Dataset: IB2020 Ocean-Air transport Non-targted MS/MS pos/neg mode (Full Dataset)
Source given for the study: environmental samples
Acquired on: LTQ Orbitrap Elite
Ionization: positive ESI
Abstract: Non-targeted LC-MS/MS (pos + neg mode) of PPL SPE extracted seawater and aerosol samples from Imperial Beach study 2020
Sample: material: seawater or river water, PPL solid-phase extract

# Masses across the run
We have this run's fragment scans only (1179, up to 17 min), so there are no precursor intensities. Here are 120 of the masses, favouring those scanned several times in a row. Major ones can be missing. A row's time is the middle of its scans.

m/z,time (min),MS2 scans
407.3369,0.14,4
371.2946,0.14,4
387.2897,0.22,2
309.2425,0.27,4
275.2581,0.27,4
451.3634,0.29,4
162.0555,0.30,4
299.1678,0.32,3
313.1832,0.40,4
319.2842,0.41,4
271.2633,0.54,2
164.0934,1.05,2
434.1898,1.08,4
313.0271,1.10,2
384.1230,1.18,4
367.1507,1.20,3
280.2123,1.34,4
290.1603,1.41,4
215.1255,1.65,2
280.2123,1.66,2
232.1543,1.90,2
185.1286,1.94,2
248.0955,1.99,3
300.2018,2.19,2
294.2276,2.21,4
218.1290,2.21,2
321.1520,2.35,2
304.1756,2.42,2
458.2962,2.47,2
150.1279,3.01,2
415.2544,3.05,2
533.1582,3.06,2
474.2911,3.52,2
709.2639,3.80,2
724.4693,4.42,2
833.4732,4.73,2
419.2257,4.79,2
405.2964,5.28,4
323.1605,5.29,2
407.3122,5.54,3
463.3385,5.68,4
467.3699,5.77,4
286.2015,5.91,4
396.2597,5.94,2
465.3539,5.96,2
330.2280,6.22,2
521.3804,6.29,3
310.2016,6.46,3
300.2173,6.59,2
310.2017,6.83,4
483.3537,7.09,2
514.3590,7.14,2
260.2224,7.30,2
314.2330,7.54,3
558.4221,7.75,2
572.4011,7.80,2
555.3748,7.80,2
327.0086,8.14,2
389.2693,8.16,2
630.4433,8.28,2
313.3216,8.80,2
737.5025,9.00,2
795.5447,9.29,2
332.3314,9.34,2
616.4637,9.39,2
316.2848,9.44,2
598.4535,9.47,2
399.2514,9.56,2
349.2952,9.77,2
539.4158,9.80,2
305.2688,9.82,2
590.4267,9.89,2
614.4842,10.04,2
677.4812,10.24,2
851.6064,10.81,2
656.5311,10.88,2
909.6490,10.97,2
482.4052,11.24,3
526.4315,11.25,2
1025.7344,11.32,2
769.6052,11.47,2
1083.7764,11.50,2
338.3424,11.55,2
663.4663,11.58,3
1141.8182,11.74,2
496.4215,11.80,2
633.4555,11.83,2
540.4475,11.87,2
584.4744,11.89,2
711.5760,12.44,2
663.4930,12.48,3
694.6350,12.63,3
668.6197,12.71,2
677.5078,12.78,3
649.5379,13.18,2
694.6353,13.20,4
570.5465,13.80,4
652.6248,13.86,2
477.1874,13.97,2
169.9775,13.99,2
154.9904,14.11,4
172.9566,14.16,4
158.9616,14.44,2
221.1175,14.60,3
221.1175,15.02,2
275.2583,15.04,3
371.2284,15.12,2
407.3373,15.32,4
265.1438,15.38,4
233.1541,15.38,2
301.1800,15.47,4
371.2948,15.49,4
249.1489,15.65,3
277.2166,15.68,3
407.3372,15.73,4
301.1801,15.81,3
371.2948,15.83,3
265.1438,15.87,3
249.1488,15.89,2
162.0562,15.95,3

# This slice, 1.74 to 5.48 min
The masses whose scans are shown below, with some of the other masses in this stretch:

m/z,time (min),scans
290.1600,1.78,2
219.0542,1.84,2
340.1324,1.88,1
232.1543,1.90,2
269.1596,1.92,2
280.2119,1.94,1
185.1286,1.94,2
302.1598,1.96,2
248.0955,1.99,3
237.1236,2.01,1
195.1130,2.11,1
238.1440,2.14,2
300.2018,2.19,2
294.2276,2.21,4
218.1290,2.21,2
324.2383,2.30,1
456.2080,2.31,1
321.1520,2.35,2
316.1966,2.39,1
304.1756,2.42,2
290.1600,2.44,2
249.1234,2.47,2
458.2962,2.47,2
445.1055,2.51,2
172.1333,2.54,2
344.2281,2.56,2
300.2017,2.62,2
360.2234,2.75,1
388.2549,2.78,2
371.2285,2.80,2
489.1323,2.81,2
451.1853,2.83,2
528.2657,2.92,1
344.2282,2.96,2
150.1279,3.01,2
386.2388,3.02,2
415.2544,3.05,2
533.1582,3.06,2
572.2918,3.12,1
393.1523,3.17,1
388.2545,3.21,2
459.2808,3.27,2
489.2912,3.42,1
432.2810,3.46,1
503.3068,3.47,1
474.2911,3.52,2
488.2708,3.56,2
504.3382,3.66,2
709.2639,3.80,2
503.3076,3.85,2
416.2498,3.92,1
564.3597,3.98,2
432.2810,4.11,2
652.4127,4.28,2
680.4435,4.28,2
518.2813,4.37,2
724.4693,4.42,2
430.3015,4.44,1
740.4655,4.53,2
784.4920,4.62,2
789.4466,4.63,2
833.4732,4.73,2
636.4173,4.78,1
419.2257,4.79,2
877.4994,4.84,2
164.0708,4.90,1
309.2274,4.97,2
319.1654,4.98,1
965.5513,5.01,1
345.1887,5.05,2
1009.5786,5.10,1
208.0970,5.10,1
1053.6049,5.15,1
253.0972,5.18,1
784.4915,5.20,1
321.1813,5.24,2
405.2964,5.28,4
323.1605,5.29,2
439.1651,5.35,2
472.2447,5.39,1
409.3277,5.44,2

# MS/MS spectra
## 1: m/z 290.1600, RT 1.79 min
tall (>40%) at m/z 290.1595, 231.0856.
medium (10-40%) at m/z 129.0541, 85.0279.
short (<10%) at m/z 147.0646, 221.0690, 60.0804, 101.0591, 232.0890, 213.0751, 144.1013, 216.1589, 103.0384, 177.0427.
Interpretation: The ion is C13H24NO6+. Estimated probability 1.00.
Fragment ions:
m/z 290.1595 C13H24NO6+ (precursor)
m/z 231.0856 C10H15O6+ (loss of C3H9N)
m/z 216.1589 C11H22NO3+ (loss of C2H2O3)
m/z 213.0751 C10H13O5+
m/z 147.0646 C6H11O4+
m/z 144.1013 C7H14NO2+
m/z 129.0541 C6H9O3+
m/z 103.0384 C4H7O3+
m/z 101.0591 C5H9O2+
m/z 85.0279 C4H5O2+
m/z 60.0804 C3H10N+

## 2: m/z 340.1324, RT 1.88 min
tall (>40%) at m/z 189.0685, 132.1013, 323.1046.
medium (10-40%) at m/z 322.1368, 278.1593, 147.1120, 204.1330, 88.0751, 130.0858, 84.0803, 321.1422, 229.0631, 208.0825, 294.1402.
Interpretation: Likely formula C15H21N3O4S ([M+H]+, ion C15H22N3O4S+). Estimated probability 0.89.
Structure candidates for C15H21N3O4S [M+H]+, most likely first:
CC1(C)SC(CNC(=O)C(N)c2ccc(O)cc2)NC1C(=O)O: 49%
none of these: 51%
Fragment ions:
m/z 323.1046 C15H19N2O4S+ (loss of NH3)
m/z 229.0631 C9H13N2O3S+
m/z 208.0825 C10H12N2O3+•
m/z 204.1330 C8H18N3O3+
m/z 189.0685 C7H13N2O2S+
m/z 147.1120 C6H15N2O2+
m/z 132.1013 C6H14NO2+
m/z 130.0858 C6H12NO2+
m/z 88.0751 C4H10NO+
m/z 84.0803 C5H10N+

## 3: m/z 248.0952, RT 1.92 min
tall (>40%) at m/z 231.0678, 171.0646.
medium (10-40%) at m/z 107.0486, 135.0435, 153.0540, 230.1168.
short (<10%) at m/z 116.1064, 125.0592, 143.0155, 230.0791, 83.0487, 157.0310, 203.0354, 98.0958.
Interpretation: Best ion formula, uncertain: C10H18NO4S+. Estimated probability 0.77.
Fragment ions:
m/z 231.0678 C10H15O4S+ (loss of NH3)
m/z 171.0646 C8H11O4+ (loss of C2H7NS)
m/z 153.0540 C8H9O3+
m/z 135.0435 C8H7O2+
m/z 125.0592 C7H9O2+
m/z 107.0486 C7H7O+

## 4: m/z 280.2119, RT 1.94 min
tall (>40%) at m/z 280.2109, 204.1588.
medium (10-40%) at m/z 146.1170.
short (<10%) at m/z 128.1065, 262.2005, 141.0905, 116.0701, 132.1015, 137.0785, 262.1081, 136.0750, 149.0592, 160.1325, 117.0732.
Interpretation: Likely formula C13H29NO5 ([M+H]+, ion C13H30NO5+). Estimated probability 0.86.
Fragment ions:
m/z 280.2109 C13H30NO5+ (precursor)
m/z 262.2005 C13H28NO4+ (loss of H2O)
m/z 204.1588 C10H22NO3+ (loss of C3H8O2)
m/z 146.1170 C7H16NO2+
m/z 141.0905 C8H13O2+
m/z 132.1015 C6H14NO2+
m/z 128.1065 C7H14NO+
m/z 116.0701 C5H10NO2+

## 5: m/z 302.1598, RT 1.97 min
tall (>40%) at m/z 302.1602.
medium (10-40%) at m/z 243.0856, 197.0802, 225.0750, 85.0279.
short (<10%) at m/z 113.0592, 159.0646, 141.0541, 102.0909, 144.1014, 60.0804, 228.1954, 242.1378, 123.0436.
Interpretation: acylcarnitine; CAR 7:2;O2; C14H23NO6; [M+H]+.
Fragment ions:
m/z 302.1602 C14H24NO6+ (precursor)
m/z 243.0856 C11H15O6+ (loss of C3H9N)
m/z 242.1378 C12H20NO4+ (loss of C2H4O2)
m/z 225.0750 C11H13O5+
m/z 197.0802 C10H13O4+
m/z 159.0646 C7H11O4+
m/z 144.1014 C7H14NO2+
m/z 141.0541 C7H9O3+
m/z 123.0436 C7H7O2+
m/z 113.0592 C6H9O2+
m/z 102.0909 C5H12NO+
m/z 85.0279 C4H5O2+
m/z 60.0804 C3H10N+

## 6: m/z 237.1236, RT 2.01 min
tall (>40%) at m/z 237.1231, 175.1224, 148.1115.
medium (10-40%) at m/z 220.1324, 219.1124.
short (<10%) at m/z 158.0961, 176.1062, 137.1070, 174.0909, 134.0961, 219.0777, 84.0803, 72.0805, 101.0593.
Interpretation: The ion is C12H17N2O3+. Estimated probability 1.00.
Structure candidates for C12H18N2O4 [M+H-H2O]+, most likely first:
pyrraline, NC(CCCCn1c(C=O)ccc1CO)C(=O)O: 25%
none of these: 75%
Fragment ions:
m/z 237.1231 C12H17N2O3+ (precursor)
m/z 219.1124 C12H15N2O2+ (loss of H2O)
m/z 176.1062 C11H14NO+ (loss of CH3NO2)
m/z 175.1224 C11H15N2+ (loss of CH2O3)
m/z 174.0909 C11H12NO+ (loss of CH5NO2)
m/z 158.0961 C11H12N+ (loss of CH5NO3)
m/z 148.1115 C10H14N+ (loss of C2H3NO3)
m/z 137.1070 C8H13N2+
m/z 134.0961 C9H12N+
m/z 101.0593 C5H9O2+
m/z 84.0803 C5H10N+
m/z 72.0805 C4H10N+

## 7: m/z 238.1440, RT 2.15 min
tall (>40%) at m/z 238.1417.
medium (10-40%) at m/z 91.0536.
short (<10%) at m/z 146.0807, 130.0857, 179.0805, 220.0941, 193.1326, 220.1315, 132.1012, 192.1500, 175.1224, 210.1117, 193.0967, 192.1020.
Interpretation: The ion is C13H20NO3+. Estimated probability 0.99.
Fragment ions:
m/z 238.1417 C13H20NO3+ (precursor)
m/z 220.1315 C13H18NO2+ (loss of H2O)
m/z 210.1117 C11H16NO3+ (loss of C2H4)
m/z 192.1020 C11H14NO2+ (loss of C2H6O)
m/z 146.0807 C6H12NO3+ (loss of C7H8)
m/z 132.1012 C6H14NO2+
m/z 130.0857 C6H12NO2+
m/z 91.0536 C7H7+

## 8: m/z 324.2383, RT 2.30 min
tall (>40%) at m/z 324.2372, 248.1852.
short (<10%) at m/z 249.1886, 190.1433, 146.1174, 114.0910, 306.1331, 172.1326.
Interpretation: Likely formula C15H33NO6 ([M+H]+, ion C15H34NO6+). Estimated probability 0.99.
Structure candidates for C15H33NO6 [M+H]+, most likely first:
CC(O)COCCN(CCOCC(C)O)CCOCC(C)O: 28%
Tris(2-(2-methoxyethoxy)ethyl)amine, COCCOCCN(CCOCCOC)CCOCCOC: 19%
OCCCOCCN(CCOCCCO)CCOCCCO: 11%
CC(CO)OCCN(CCOC(C)CO)CCOC(C)CO: 9%
none of these: 33%
Fragment ions:
m/z 324.2372 C15H34NO6+ (precursor)
m/z 248.1852 C12H26NO4+ (loss of C3H8O2)

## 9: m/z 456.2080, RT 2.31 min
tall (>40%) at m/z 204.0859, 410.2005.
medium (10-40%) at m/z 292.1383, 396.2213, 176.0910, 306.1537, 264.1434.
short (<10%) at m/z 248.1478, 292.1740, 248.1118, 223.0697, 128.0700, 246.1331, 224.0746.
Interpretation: Best ion formula, uncertain: C18H34NO12+. Estimated probability 0.63.
Fragment ions:
m/z 410.2005 C17H32NO10+ (loss of CH2O2)
m/z 306.1537 C13H24NO7+
m/z 292.1740 C13H26NO6+
m/z 292.1383 C12H22NO7+
m/z 264.1434 C11H22NO6+
m/z 248.1478 C11H22NO5+
m/z 248.1118 C10H18NO6+
m/z 246.1331 C11H20NO5+
m/z 224.0746 C7H14NO7+
m/z 204.0859 C8H14NO5+
m/z 176.0910 C7H14NO4+
m/z 128.0700 C6H10NO2+

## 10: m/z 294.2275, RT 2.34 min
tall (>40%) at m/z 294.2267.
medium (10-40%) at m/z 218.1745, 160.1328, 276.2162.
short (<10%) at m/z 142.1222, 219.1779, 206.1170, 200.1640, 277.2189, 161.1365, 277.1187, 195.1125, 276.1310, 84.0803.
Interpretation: Likely formula C14H31NO5 ([M+H]+, ion C14H32NO5+). Estimated probability 0.88.
Fragment ions:
m/z 294.2267 C14H32NO5+ (precursor)
m/z 276.2162 C14H30NO4+ (loss of H2O)
m/z 218.1745 C11H24NO3+ (loss of C3H8O2)
m/z 200.1640 C11H22NO2+
m/z 160.1328 C8H18NO2+
m/z 142.1222 C8H16NO+

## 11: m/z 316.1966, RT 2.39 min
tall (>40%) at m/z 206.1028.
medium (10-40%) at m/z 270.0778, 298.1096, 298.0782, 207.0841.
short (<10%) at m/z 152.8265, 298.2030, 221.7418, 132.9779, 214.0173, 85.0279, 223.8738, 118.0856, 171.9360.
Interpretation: Small ions: 85.0279 C4H5O2+.

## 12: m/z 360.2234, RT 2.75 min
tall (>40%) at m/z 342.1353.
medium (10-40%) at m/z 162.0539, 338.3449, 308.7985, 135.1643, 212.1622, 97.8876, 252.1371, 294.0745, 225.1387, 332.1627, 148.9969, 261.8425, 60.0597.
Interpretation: The ion is C14H34NO9+. This ion alone may not settle the call.

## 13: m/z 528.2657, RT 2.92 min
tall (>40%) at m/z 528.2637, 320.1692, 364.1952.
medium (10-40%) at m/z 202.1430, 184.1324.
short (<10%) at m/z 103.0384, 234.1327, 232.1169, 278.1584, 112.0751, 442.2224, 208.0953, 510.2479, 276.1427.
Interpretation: Candidate ion formulas, none certain: C22H42NO13+, score 0.89. Assuming C22H42NO13+: fragment formulas: 364.1952 C16H30NO8+, 320.1692 C14H26NO7+, 278.1584 C12H24NO6+, 234.1327 C10H20NO5+, 232.1169 C10H18NO5+, 202.1430 C10H20NO3+, 184.1324 C10H18NO2+, 103.0384 C4H7O3+.

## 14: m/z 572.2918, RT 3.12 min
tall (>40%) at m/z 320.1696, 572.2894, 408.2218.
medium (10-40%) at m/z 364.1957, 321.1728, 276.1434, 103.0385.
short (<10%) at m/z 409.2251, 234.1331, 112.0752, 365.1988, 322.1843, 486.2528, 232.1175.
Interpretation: Small ions: 112.0752 C6H10NO+, 103.0385 C4H7O3+.

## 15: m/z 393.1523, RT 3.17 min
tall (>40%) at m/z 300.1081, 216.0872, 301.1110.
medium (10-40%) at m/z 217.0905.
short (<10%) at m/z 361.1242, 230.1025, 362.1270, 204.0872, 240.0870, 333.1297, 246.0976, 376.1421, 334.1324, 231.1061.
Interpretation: Tentatively COC(=O)NC(C(=O)OC)C(O)Cc1c(C)nc2n(C)c3nc[nH]c3c(=O)n12 (C16H20N6O6, [M+H]+). Estimated probability 0.64.
Structure candidates for C16H20N6O6 [M+H]+, most likely first:
COC(=O)NC(C(=O)OC)C(O)Cc1c(C)nc2n(C)c3nc[nH]c3c(=O)n12: 64%
COC(=O)NC(CC(O)c1c(C)nc2n(C)c3nc[nH]c3c(=O)n12)C(=O)OC (in silico): 3%
none of these: 33%
Fragment ions:
m/z 361.1242 C15H17N6O5+ (loss of CH4O)
m/z 333.1297 C14H17N6O4+ (loss of C2H4O2)
m/z 300.1081 C14H14N5O3+ (loss of C2H7NO3)
m/z 246.0976 C11H12N5O2+
m/z 240.0870 C12H10N5O+
m/z 230.1025 C11H12N5O+
m/z 216.0872 C10H10N5O+
m/z 204.0872 C9H10N5O+

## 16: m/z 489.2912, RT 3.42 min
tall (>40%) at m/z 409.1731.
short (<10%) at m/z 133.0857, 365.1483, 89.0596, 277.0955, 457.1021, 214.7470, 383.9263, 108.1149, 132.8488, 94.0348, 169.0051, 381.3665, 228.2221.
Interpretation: The ion is C21H45O12+. A better scan would help confirm this.

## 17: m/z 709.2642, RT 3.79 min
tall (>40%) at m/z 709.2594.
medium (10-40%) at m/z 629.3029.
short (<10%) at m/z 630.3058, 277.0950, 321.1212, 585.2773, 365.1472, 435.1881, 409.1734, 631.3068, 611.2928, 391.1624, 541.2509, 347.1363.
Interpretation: Losses from the precursor: SO3 to 629.3029. Candidate ion formulas, none certain: C36H46N4O5PS2+, score 0.16.

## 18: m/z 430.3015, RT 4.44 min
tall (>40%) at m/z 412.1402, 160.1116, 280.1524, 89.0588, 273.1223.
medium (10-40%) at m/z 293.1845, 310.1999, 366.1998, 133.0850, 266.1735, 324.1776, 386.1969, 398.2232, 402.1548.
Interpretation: The ion is C19H44NO9+. A better scan would help confirm this.

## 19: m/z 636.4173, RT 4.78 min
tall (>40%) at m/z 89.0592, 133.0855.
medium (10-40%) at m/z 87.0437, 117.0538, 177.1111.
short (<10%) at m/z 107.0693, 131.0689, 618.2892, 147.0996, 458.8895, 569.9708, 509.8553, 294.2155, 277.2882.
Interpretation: Likely formula C28H58O14 ([M+NH4]+, ion C28H62NO14+). Estimated probability 0.89.
Structure candidates for C28H58O14 [M+NH4]+, most likely first:
CCOCCOCCOCCOCCOCCOCCOCCOCCOCCOCCOCCOCCOCCO: 19%
OCCOCCOCCOCCOCCOCCOCCCCOCCOCCOCCOCCOCCOCCO (in silico): 13%
none of these: 68%
Fragment ions:
m/z 277.2882 C20H37+
m/z 177.1111 C8H17O4+
m/z 133.0855 C6H13O3+
m/z 131.0689 C6H11O3+
m/z 117.0538 C5H9O3+
m/z 107.0693 C4H11O3+
m/z 89.0592 C4H9O2+
m/z 87.0437 C4H7O2+

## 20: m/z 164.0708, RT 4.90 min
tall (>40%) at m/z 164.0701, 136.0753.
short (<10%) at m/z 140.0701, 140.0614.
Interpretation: Likely formula C9H9NO2 ([M+H]+, ion C9H10NO2+). Estimated probability 0.89.
Structure candidates for C9H9NO2 [M+H]+, most likely first:
7-methyl-4H-1,2-benzoxazin-3-one, Cc1ccc2c(c1)ONC(=O)C2: 13%
3,4-dihydro-2H-pyrano[3,2-c]pyridine-8-carbaldehyde, O=Cc1cncc2c1OCCC2: 5%
6-methyl-4H-1,2-benzoxazin-3-one, Cc1ccc2c(c1)CC(=O)NO2: 4%
none of these: 78%
Fragment ions:
m/z 164.0701 C9H10NO2+ (precursor)
m/z 136.0753 C8H10NO+ (loss of CO)

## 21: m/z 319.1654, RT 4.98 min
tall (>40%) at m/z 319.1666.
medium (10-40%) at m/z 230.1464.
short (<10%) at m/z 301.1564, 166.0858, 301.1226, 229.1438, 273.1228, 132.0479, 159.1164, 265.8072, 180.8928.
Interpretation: Losses from the precursor: C2H6O to 273.1228. Small ions: 166.0858 C9H12NO2+, 159.1164 C12H15+.

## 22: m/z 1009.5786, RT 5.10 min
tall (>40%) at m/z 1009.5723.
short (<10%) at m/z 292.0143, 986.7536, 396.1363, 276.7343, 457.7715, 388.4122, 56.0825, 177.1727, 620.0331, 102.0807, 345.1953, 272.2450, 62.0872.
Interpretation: Best ion formula, uncertain: C44H90NaO23+. This ion alone may not settle the call.

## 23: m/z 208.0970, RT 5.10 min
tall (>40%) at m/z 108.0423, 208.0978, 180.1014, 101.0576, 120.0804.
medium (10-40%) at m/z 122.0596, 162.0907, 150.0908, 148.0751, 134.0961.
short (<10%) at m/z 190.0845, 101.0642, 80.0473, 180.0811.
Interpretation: Losses from the precursor: CO to 180.1014, CH2O2 to 162.0907, C2H4O2 to 148.0751, C2H2O3 to 134.0961. Small ions: 150.0908 C9H12NO+, 134.0961 C9H12N+, 122.0596 C7H8NO+, 120.0804 C8H10N+. Often a marker: 120.0804 (phenylalanine immonium); isomers are possible.

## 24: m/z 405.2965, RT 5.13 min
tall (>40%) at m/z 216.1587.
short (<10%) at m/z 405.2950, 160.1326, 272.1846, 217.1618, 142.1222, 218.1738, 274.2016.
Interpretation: Best ion formula, uncertain: C20H41N2O6+. Estimated probability 0.66.
Fragment ions:
m/z 405.2950 C20H41N2O6+ (precursor)
m/z 272.1846 C14H26NO4+
m/z 216.1587 C11H22NO3+
m/z 160.1326 C8H18NO2+

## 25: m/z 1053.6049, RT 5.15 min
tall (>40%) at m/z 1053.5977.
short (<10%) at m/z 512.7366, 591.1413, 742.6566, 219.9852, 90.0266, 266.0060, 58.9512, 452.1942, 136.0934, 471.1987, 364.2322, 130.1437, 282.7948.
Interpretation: Best ion formula, uncertain: C46H94NaO24+. This ion alone may not settle the call.

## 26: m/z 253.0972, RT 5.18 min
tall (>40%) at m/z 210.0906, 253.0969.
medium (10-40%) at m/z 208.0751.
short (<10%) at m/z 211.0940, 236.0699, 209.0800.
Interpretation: [M+H]+ of C15H12N2O2, probably Oxcarbazepine, NC(=O)N1c2ccccc2CC(=O)c2ccccc21. Estimated probability 0.73.
Structure candidates for C15H12N2O2 [M+H]+, most likely first:
Oxcarbazepine, NC(=O)N1c2ccccc2CC(=O)c2ccccc21: 73%
NC(=O)N1C2=CC3OC3C=C2C=Cc2ccccc21: 10%
Carbamazepine-10,11-epoxide, NC(=O)N1c2ccccc2C2OC2c2ccccc21: 4%
2-Hydroxycarbamazepine, NC(=O)N1c2ccccc2C=Cc2cc(O)ccc21: 3%
none of these: 10%
Fragment ions:
m/z 253.0969 C15H13N2O2+ (precursor)
m/z 236.0699 C15H10NO2+ (loss of NH3)
m/z 210.0906 C14H12NO+ (loss of HNCO)
m/z 208.0751 C14H10NO+ (loss of CH3NO)

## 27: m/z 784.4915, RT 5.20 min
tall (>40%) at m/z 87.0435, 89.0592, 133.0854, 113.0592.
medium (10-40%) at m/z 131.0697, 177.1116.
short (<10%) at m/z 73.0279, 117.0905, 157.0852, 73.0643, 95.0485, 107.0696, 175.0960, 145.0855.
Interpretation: Tentatively HO-PEG17-OH, OCCOCCOCCOCCOCCOCCOCCOCCOCCOCCOCCOCCOCCOCCOCCOCCOCCO (C34H70O18, [M+NH4]+). Estimated probability 0.57.
Structure candidates for C34H70O18 [M+NH4]+, most likely first:
HO-PEG17-OH, OCCOCCOCCOCCOCCOCCOCCOCCOCCOCCOCCOCCOCCOCCOCCOCCOCCO: 57%
none of these: 43%
Fragment ions:
m/z 177.1116 C8H17O4+
m/z 175.0960 C8H15O4+
m/z 157.0852 C8H13O3+
m/z 145.0855 C7H13O3+
m/z 133.0854 C6H13O3+
m/z 131.0697 C6H11O3+
m/z 117.0905 C6H13O2+
m/z 113.0592 C6H9O2+
m/z 107.0696 C4H11O3+
m/z 95.0485 C6H7O+
m/z 89.0592 C4H9O2+
m/z 87.0435 C4H7O2+
m/z 73.0643 C4H9O+
m/z 73.0279 C3H5O2+

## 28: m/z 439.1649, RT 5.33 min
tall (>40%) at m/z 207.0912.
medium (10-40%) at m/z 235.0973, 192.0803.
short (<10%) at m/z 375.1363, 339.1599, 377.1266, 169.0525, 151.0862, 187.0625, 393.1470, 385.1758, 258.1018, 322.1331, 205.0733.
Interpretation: [M+H]+ of C22H23ClN6O2; a weak lead is CC(O)CCc1nc(Cl)c(CO)n1Cc1ccc(-c2ccccc2-c2nn[nH]n2)cc1 or something close to it. Estimated probability 0.52.
Structure candidates for C22H23ClN6O2 [M+H]+, most likely first:
CC(O)CCc1nc(Cl)c(CO)n1Cc1ccc(-c2ccccc2-c2nn[nH]n2)cc1: 41%
CCCC(O)c1nc(Cl)c(CO)n1Cc1ccc(-c2ccccc2-c2nn[nH]n2)cc1: 6%
none of these: 53%
Fragment ions:
m/z 235.0973 C14H11N4+
m/z 207.0912 C14H11N2+
m/z 192.0803 C14H10N+

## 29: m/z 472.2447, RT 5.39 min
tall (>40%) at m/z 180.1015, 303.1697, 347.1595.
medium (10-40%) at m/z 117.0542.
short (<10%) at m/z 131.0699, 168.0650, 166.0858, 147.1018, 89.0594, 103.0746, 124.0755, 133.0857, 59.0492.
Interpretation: Candidate ion formulas, none certain: C25H34N3O6+, score 0.59; C23H39NO7P+, score 0.09. The first would be C25H33N3O6 as [M+H]+. Assuming C25H34N3O6+: peaks explained: 347.1595 C18H23N2O5+, 303.1697 C17H23N2O3+, 180.1015 C10H14NO2+, 131.0699 C6H11O3+, 117.0542 C5H9O3+.

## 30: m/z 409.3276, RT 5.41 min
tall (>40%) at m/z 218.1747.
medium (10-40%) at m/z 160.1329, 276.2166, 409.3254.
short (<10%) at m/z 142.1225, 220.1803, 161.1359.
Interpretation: Likely formula C20H44N2O6 ([M+H]+, ion C20H45N2O6+). Estimated probability 0.83.
Structure candidates for C20H44N2O6 [M+H]+, most likely first:
CC(O)COC(C)CN(CCN(CC(C)O)CC(C)OCC(C)O)CC(C)O (in silico): 10%
none of these: 90%
Fragment ions:
m/z 409.3254 C20H45N2O6+ (precursor)
m/z 276.2166 C14H30NO4+
m/z 218.1747 C11H24NO3+
m/z 160.1329 C8H18NO2+

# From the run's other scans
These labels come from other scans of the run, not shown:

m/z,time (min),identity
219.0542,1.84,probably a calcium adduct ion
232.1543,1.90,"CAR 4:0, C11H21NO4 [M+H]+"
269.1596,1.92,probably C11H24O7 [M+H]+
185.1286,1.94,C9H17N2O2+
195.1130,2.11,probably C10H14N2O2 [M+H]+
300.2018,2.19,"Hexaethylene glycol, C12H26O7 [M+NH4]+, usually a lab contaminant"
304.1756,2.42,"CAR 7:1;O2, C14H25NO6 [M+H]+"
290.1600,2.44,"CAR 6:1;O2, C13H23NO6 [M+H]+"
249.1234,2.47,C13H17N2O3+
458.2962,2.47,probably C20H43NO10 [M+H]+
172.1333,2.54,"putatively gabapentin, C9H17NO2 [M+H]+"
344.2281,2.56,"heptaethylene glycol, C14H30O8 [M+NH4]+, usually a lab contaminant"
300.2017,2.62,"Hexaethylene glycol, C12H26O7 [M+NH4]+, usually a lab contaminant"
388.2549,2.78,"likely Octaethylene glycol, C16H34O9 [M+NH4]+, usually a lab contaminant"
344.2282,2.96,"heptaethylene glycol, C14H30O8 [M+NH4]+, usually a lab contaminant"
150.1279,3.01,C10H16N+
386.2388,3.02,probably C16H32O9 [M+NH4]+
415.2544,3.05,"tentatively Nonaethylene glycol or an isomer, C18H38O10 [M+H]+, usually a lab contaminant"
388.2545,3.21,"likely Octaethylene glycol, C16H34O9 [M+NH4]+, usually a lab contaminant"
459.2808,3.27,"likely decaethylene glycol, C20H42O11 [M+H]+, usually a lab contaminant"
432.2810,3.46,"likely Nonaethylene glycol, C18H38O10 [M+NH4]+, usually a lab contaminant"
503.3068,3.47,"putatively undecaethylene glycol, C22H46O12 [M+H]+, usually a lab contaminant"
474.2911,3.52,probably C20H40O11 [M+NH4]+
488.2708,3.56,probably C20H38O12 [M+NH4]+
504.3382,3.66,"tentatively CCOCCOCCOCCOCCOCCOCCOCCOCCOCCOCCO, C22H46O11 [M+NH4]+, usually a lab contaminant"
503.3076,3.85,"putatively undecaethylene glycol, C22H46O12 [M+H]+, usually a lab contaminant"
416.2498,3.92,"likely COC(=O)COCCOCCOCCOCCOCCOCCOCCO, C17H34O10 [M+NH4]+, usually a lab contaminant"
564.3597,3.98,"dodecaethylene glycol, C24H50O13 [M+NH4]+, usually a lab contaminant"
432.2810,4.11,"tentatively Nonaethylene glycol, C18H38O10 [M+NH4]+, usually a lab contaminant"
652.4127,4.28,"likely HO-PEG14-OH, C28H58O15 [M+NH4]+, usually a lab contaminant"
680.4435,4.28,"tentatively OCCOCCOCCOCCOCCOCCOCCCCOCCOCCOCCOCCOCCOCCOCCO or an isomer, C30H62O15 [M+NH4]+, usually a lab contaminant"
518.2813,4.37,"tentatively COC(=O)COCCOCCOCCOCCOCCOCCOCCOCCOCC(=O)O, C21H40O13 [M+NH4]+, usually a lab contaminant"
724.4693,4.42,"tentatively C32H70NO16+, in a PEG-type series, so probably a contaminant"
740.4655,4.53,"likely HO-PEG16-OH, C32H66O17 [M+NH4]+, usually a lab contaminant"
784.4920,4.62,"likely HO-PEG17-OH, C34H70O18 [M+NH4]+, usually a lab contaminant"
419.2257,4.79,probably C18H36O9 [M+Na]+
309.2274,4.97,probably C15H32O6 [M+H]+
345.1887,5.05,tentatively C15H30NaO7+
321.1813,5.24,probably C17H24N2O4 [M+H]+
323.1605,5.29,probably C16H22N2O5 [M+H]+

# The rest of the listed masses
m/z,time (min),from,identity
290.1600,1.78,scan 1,C13H24NO6+
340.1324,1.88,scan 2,probably C15H21N3O4S [M+H]+
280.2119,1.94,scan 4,probably C13H29NO5 [M+H]+
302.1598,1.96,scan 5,"CAR 7:2;O2, C14H23NO6 [M+H]+"
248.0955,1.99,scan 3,tentatively C10H18NO4S+
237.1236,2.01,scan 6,C12H17N2O3+
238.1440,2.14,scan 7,C13H20NO3+
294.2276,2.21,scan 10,probably C14H31NO5 [M+H]+
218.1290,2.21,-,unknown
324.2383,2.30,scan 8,probably C15H33NO6 [M+H]+
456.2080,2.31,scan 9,tentatively C18H34NO12+
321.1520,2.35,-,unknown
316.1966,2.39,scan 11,unknown
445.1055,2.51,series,"probably a PEG-type polymer or detergent, in a series 44.026 Da apart in neutral mass"
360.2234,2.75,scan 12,probably C14H34NO9+
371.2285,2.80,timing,"probably [M+H]+ of the molecule that gives 388.2549 (likely Octaethylene glycol), usually a lab contaminant"
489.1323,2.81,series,"probably a PEG-type polymer or detergent, in a series 44.026 Da apart in neutral mass"
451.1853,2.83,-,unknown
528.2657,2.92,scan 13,unknown
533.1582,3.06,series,"probably a PEG-type polymer or detergent, in a series 44.026 Da apart in neutral mass"
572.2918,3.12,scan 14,unknown
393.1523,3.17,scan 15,"tentatively COC(=O)NC(C(=O)OC)C(O)Cc1c(C)nc2n(C)c3nc[nH]c3c(=O)n12, C16H20N6O6 [M+H]+"
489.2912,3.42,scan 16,probably C21H45O12+
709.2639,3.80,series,"probably a PEG-type polymer or detergent, in a series 44.026 Da apart in neutral mass"
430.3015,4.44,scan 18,probably C19H44NO9+
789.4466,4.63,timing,"probably [M+Na]+ of the molecule that gives 784.4920 (likely HO-PEG17-OH), usually a lab contaminant"
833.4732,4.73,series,"probably a PEG-type polymer or detergent, in a series 44.026 Da apart in neutral mass"
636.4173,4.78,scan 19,"probably C28H58O14 [M+NH4]+, in a PEG-type series, so probably a contaminant"
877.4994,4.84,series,"probably a PEG-type polymer or detergent, in a series 44.026 Da apart in neutral mass"
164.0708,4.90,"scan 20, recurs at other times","probably C9H9NO2 [M+H]+ (perhaps background, or a peak's tail)"
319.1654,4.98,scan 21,unknown
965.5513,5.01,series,"probably a PEG-type polymer or detergent, in a series 44.026 Da apart in neutral mass"
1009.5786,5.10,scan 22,"tentatively C44H90NaO23+, in a PEG-type series, so probably a contaminant"
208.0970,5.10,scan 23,unknown
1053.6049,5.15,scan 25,"tentatively C46H94NaO24+, in a PEG-type series, so probably a contaminant"
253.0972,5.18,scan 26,"likely Oxcarbazepine, C15H12N2O2 [M+H]+"
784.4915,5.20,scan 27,"tentatively HO-PEG17-OH, C34H70O18 [M+NH4]+, usually a lab contaminant"
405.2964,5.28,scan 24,tentatively C20H41N2O6+
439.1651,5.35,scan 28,"tentatively CC(O)CCc1nc(Cl)c(CO)n1Cc1ccc(-c2ccccc2-c2nn[nH]n2)cc1 or an isomer, C22H23ClN6O2 [M+H]+"
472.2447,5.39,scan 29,unknown
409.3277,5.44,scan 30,probably C20H44N2O6 [M+H]+

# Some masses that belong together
- At 2.78 min, 2 masses probably come from one molecule, likely Octaethylene glycol (C16H34O9), usually a lab contaminant: 388.2549 [M+NH4]+ and 371.2285 [M+H]+.
- At 4.62 min, 2 masses probably come from one molecule, likely HO-PEG17-OH (C34H70O18), usually a lab contaminant: 784.4920 [M+NH4]+ and 789.4466 [M+Na]+.